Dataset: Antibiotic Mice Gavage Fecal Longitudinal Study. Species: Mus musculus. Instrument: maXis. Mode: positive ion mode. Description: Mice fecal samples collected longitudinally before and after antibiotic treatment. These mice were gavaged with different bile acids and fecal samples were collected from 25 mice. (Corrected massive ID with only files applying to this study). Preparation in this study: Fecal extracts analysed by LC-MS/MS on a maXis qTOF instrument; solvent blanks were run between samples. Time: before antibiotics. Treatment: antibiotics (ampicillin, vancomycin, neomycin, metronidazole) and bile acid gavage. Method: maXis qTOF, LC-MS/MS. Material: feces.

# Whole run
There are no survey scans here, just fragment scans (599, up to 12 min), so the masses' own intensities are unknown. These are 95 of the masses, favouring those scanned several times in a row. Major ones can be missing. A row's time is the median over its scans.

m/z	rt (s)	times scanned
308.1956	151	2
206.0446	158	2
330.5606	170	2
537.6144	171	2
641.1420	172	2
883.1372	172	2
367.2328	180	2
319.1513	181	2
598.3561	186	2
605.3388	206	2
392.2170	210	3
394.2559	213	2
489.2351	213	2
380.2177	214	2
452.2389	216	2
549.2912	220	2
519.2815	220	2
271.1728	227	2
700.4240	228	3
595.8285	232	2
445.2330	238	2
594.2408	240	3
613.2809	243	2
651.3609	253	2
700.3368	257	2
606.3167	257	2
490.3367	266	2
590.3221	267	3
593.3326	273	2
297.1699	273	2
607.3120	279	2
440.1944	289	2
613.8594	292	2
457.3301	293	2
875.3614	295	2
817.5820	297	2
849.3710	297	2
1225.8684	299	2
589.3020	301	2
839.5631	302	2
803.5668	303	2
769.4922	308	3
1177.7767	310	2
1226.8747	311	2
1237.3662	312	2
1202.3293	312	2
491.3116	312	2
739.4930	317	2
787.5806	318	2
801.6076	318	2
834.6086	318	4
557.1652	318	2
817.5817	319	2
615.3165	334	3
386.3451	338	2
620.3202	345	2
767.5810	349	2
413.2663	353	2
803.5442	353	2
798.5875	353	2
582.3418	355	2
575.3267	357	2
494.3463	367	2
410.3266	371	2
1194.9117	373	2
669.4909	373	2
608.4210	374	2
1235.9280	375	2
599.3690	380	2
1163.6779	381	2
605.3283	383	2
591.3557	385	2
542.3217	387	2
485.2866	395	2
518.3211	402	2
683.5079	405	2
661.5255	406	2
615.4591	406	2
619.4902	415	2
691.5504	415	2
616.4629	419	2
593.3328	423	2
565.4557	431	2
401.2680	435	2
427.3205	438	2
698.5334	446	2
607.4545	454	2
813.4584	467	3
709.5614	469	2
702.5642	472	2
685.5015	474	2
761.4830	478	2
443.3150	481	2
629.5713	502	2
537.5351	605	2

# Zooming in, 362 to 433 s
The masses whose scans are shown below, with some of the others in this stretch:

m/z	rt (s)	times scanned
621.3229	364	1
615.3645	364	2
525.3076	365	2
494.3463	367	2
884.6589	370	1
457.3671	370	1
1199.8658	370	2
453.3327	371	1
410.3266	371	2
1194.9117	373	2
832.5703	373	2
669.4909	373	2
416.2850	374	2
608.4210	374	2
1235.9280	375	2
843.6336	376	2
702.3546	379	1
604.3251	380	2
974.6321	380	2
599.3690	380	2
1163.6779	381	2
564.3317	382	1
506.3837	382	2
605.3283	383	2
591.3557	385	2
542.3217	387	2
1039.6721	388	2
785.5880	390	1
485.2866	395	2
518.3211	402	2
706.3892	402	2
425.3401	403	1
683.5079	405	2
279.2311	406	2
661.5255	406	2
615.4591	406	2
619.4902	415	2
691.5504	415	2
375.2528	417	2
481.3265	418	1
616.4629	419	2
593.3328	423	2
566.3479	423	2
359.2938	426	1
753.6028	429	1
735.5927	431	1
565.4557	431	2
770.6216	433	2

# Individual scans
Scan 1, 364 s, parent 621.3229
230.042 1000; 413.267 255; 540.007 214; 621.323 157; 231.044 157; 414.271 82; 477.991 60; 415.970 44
Best ion formula, uncertain: C31H50NaO11+.
Fragment ions:
m/z 230.042 C9H10O7+•
m/z 621.323 C31H50NaO11+ precursor

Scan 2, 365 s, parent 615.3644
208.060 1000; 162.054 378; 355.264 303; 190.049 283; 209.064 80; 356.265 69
Best ion formula, uncertain: C34H51N2O8+. Likely class: Steroids and steroid derivatives.
Fragment ions:
m/z 162.054 C9H8NO2+
m/z 190.049 C10H8NO3+
m/z 208.060 C10H10NO4+
m/z 355.264 C24H35O2+

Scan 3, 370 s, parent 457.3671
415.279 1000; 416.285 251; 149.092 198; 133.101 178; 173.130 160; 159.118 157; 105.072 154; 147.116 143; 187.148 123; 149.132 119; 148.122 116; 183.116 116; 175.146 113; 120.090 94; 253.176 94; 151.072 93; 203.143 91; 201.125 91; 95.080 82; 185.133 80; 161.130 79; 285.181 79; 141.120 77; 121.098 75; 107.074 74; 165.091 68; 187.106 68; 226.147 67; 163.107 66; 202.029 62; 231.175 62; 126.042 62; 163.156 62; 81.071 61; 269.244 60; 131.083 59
Composition C30H49O3+; not identified further. Much of the strong signal is not assigned to this ion.

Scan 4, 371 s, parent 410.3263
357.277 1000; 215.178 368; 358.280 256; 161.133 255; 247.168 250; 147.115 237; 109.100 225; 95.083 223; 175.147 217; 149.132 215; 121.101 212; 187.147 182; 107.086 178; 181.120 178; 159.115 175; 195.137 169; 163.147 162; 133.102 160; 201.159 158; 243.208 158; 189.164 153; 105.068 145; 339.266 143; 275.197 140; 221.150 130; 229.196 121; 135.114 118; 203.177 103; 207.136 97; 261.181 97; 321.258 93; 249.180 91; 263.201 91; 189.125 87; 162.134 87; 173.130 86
Tentative: Deoxycholic acid (C24H40O4, [M+NH4]+), CC(CCC(=O)O)C1CCC2C3CCC4CC(O)CCC4(C)C3CC(O)C12C, or a close isomer. The spectrum does not separate it from ChenoDeoxyCholic acid (CC(CCC(=O)O)C1CCC2C3C(O)CC4CC(O)CCC4(C)C3CCC12C).
Fragment ions:
m/z 107.086 C8H11+
m/z 121.101 C9H13+
m/z 133.102 C10H13+
m/z 149.132 C11H17+
m/z 161.133 C12H17+
m/z 163.147 C12H19+
m/z 175.147 C13H19+
m/z 187.147 C14H19+
m/z 189.164 C14H21+
m/z 195.137 C12H19O2+
m/z 215.178 C16H23+
m/z 321.258 C24H33+
m/z 357.277 C24H37O2+ (loss of 2 H2O + NH3)

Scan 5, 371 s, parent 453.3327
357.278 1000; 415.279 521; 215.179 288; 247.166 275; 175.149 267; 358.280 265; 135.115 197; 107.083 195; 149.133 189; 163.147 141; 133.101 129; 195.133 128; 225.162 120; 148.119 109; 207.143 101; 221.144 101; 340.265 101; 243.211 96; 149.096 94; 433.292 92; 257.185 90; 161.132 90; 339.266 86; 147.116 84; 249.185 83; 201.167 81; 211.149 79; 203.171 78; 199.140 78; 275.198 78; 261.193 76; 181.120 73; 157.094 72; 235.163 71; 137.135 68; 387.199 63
By mass alone: 161.132 C12H17+, 149.133 C11H17+, 149.096 C10H13O+, 147.116 C11H15+, 133.101 C10H13+.

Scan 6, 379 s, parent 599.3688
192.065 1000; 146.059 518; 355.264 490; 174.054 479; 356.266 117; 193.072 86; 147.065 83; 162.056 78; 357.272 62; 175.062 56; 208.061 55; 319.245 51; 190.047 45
Likely formula C34H47NO7 ([M+NH4]+, ion C34H51N2O7+).
Candidates for C34H47NO7 [M+NH4]+, with the chance of each:
CC(CCC(=O)O)C1CCC2C3C(O)CC4CC(OC(=O)CC5C(=O)Nc6ccccc65)CCC4(C)C3CC(O)C12C (in silico), p=0.15
none of these, p=0.85
Fragment ions:
m/z 147.065 C6H11O4+
m/z 162.056 C9H8NO2+
m/z 174.054 C10H8NO2+
m/z 192.065 C10H10NO3+
m/z 208.061 C10H10NO4+
m/z 355.264 C24H35O2+

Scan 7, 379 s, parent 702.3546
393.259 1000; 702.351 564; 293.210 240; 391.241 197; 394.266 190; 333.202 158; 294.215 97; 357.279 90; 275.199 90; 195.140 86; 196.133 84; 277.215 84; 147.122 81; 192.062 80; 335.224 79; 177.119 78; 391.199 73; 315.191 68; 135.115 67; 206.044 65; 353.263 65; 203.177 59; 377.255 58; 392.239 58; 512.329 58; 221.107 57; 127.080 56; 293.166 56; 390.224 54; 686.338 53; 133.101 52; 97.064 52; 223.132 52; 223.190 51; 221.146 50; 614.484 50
By mass alone: 133.101 C10H13+.

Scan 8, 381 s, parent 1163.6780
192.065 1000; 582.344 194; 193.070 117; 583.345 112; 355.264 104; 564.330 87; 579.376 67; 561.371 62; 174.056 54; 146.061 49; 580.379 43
Comes out with scan 6, and together they fit one molecule, C34H47NO7, as [M+NH4]+ there and [2M+H]+ here. The ion is then C68H95N2O14+.
Fragment ions:
m/z 146.061 C9H8NO+
m/z 192.065 C10H10NO3+
m/z 355.264 C24H35O2+

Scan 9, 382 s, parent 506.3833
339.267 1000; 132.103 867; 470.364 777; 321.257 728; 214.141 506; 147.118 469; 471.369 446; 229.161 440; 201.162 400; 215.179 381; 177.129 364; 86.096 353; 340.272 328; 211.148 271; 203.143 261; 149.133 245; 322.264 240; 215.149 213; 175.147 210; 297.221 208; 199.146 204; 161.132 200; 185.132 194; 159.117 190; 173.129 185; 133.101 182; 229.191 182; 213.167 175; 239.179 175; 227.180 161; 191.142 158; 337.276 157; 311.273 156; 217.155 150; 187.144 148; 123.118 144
Mass differences fit 2 H2O to 470.364. By mass alone: 161.132 C12H17+, 159.117 C12H15+, 133.101 C10H13+, 86.096 C5H12N+. Commonly read as 86.096 (leucine or isoleucine immonium), though other structures fit.

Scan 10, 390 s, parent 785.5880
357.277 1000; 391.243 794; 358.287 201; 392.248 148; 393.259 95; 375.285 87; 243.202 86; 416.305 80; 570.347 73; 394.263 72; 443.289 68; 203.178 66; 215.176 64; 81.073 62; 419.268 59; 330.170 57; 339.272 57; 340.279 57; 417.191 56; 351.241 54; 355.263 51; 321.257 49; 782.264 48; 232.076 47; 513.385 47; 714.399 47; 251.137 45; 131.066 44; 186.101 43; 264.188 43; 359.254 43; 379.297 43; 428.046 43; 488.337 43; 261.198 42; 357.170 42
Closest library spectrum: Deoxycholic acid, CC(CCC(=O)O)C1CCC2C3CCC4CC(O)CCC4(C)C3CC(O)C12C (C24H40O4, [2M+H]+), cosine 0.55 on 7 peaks; too weak to name it.

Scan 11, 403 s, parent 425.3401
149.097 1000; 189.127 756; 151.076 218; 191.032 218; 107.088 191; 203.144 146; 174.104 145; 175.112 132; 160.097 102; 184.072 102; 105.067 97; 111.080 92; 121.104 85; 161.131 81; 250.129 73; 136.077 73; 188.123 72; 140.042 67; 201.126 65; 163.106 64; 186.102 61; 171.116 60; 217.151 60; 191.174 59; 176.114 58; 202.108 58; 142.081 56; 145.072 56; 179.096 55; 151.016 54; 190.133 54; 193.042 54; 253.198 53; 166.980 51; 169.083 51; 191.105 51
Composition C29H45O2+; not identified further.
Fragment ions:
m/z 111.080 C7H11O+
m/z 149.097 C10H13O+
m/z 151.076 C9H11O2+
m/z 171.116 C13H15+
m/z 174.104 C12H14O+•
m/z 175.112 C12H15O+
m/z 189.127 C13H17O+
m/z 201.126 C14H17O+

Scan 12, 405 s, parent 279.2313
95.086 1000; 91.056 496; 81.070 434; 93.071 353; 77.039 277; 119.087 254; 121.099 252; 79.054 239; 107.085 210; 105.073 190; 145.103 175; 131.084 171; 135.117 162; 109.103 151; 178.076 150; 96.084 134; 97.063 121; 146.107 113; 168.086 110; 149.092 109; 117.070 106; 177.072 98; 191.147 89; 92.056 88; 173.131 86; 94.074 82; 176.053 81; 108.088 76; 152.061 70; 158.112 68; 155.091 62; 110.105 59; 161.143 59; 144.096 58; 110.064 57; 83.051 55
By mass alone: 135.117 C10H15+, 107.085 C8H11+, 95.086 C7H11+, 81.070 C6H9+, 79.054 C6H7+, 77.039 C6H5+.

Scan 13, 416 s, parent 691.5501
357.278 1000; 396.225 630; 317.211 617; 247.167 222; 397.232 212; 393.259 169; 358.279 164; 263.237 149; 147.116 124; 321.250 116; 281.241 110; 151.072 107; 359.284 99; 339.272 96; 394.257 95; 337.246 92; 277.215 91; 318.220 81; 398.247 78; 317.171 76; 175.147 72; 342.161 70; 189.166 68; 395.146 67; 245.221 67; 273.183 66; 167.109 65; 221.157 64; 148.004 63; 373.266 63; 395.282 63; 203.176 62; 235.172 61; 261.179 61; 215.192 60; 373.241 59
By mass alone: 147.116 C11H15+.

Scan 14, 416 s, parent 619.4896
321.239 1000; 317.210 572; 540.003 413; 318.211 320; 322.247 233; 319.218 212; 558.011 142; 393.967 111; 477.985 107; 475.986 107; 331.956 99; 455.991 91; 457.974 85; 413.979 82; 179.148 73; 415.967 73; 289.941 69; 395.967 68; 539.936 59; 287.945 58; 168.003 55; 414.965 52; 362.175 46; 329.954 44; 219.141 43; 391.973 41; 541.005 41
Composition C36H68NaO6+; not identified further.
Fragment ions:
m/z 321.239 C18H34NaO3+

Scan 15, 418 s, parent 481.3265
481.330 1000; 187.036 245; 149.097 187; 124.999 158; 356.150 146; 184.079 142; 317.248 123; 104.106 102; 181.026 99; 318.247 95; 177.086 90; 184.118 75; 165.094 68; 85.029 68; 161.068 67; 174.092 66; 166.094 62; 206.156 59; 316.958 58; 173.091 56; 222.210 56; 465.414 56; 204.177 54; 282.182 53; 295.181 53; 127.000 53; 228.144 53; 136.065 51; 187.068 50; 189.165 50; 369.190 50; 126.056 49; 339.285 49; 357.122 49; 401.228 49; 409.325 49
By mass alone: 173.091 C7H13N2O3+, 149.097 C10H13O+, 104.106 C5H14NO+, 85.029 C4H5O2+. Commonly read as 104.106 (choline), though other structures fit.

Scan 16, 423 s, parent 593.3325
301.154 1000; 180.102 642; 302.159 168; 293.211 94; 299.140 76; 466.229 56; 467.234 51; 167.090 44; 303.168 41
Likely formula C33H44N4O6 ([M+H]+, ion C33H45N4O6+).
Candidates for C33H44N4O6 [M+H]+, with the chance of each:
Urobilinogen, CCC1=C(C)C(Cc2[nH]c(Cc3[nH]c(CC4NC(=O)C(C)=C4CC)c(C)c3CCC(=O)O)c(CCC(=O)O)c2C)NC1=O, p=0.45
none of these, p=0.55
Fragment ions:
m/z 180.102 C10H14NO2+
m/z 293.211 C18H29O3+
m/z 299.140 C17H19N2O3+
m/z 301.154 C17H21N2O3+
m/z 303.168 C17H23N2O3+
m/z 467.234 C30H31N2O3+

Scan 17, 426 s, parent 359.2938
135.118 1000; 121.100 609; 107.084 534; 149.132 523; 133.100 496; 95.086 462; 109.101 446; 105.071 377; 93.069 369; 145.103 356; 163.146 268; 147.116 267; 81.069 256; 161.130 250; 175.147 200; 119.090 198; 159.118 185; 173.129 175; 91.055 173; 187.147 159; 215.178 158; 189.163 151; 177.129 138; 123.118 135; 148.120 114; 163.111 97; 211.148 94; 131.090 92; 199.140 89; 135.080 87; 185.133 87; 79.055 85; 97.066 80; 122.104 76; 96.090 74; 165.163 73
Tentatively Lithocholic acid, CC(CCC(=O)O)C1CCC2C3CCC4CC(O)CCC4(C)C3CCC12C (C24H40O3, [M+H-H2O]+).
Candidates for C24H40O3 [M+H-H2O]+, with the chance of each:
Lithocholic acid, CC(CCC(=O)O)C1CCC2C3CCC4CC(O)CCC4(C)C3CCC12C, p=0.58
CC(CCC(=O)O)C1CCC2C3CCC4CCCC(O)C4(C)C3CCC12C, p=0.04
7alpha-Hydroxy-5beta-cholan-24-oic Acid, CC(CCC(=O)O)C1CCC2C3C(O)CC4CCCCC4(C)C3CCC12C, p=0.03
none of these, p=0.35
Fragment ions:
m/z 79.055 C6H7+
m/z 81.069 C6H9+
m/z 91.055 C7H7+
m/z 93.069 C7H9+
m/z 95.086 C7H11+
m/z 109.101 C8H13+
m/z 121.100 C9H13+
m/z 133.100 C10H13+
m/z 135.080 C9H11O+
m/z 135.118 C10H15+
m/z 147.116 C11H15+
m/z 149.132 C11H17+
m/z 163.111 C11H15O+
m/z 165.163 C12H21+
m/z 175.147 C13H19+
m/z 187.147 C14H19+
m/z 189.163 C14H21+
m/z 215.178 C16H23+

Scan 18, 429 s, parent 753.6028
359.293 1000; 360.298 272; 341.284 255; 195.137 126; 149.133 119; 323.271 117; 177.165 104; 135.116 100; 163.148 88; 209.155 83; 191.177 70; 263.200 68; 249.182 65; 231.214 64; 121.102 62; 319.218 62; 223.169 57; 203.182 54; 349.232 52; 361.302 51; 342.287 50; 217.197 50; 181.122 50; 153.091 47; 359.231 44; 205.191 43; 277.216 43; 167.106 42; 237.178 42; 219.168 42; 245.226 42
Appears at about the same time as scan 17, and together they fit one molecule, C24H40O3, as [M+H-H2O]+ there and [2M+H]+ here. So this ion is probably C48H81O6+.
Fragment ions:
m/z 135.116 C10H15+
m/z 149.133 C11H17+
m/z 153.091 C9H13O2+
m/z 163.148 C12H19+
m/z 167.106 C10H15O2+
m/z 181.122 C11H17O2+
m/z 195.137 C12H19O2+
m/z 223.169 C14H23O2+
m/z 245.226 C18H29+
m/z 263.200 C17H27O2+
m/z 277.216 C18H29O2+
m/z 323.271 C24H35+
m/z 341.284 C24H37O+
m/z 359.293 C24H39O2+

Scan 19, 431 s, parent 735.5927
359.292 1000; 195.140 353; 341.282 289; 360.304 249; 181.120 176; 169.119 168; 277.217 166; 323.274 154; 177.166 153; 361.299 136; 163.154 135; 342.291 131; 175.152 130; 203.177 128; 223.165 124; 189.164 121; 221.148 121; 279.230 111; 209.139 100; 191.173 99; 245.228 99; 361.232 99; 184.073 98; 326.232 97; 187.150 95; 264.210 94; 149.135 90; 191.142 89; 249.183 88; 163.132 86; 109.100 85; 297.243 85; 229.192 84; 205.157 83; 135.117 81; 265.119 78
Composition C48H79O5+; not identified further. This ion alone may not settle the call.

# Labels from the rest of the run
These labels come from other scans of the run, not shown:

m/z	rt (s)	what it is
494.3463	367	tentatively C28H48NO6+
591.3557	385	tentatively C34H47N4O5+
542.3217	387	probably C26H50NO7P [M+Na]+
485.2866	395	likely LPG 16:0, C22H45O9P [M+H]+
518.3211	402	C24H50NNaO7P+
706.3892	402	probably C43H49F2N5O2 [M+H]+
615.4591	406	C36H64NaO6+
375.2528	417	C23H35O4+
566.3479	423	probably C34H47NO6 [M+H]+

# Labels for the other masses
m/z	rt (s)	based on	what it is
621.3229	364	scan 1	tentatively C31H50NaO11+
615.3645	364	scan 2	tentatively C34H51N2O8+
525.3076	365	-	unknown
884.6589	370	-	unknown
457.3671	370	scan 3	probably C30H49O3+ (the spectrum may be mixed)
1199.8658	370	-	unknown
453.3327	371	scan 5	unknown
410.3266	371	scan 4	tentatively Deoxycholic acid or an isomer, C24H40O4 [M+NH4]+
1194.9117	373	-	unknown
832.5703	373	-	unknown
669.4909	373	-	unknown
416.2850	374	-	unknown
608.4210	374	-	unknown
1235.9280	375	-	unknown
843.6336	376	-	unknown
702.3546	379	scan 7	unknown
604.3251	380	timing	probably [M+Na]+ of the molecule that gives 599.3690 (C34H47NO7)
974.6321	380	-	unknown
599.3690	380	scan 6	probably C34H47NO7 [M+NH4]+
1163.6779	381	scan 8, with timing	probably [2M+H]+ of the molecule that gives 599.3690 (C34H47NO7)
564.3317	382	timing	probably [M+H-H2O]+ of the molecule that gives 599.3690 (C34H47NO7)
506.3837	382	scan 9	unknown
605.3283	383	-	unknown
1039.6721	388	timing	probably [2M+H]+ of the molecule that gives 542.3217 (C26H50NO7P)
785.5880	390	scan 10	unknown
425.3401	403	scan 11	C29H45O2+
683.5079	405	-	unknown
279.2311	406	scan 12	unknown
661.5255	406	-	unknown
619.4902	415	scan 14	C36H68NaO6+
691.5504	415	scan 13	unknown
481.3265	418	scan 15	unknown
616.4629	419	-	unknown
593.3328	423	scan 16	probably C33H44N4O6 [M+H]+
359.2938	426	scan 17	tentatively Lithocholic acid, C24H40O3 [M+H-H2O]+
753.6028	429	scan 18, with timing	probably [2M+H]+ of the molecule that gives 359.2938 (tentatively Lithocholic acid)
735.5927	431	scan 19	probably C48H79O5+
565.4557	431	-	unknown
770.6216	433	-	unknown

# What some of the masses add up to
- At 380 s, 4 masses probably come from one molecule, C34H47NO7: 599.3690 [M+NH4]+, 604.3251 [M+Na]+, 564.3317 [M+H-H2O]+ and 1163.6779 [2M+H]+.
- At 387 s, 2 masses probably come from one molecule, C26H50NO7P: 542.3217 [M+Na]+ and 1039.6721 [2M+H]+.
- At 426 s, 2 masses probably come from one molecule, tentatively Lithocholic acid (C24H40O3): 359.2938 [M+H-H2O]+ and 753.6028 [2M+H]+.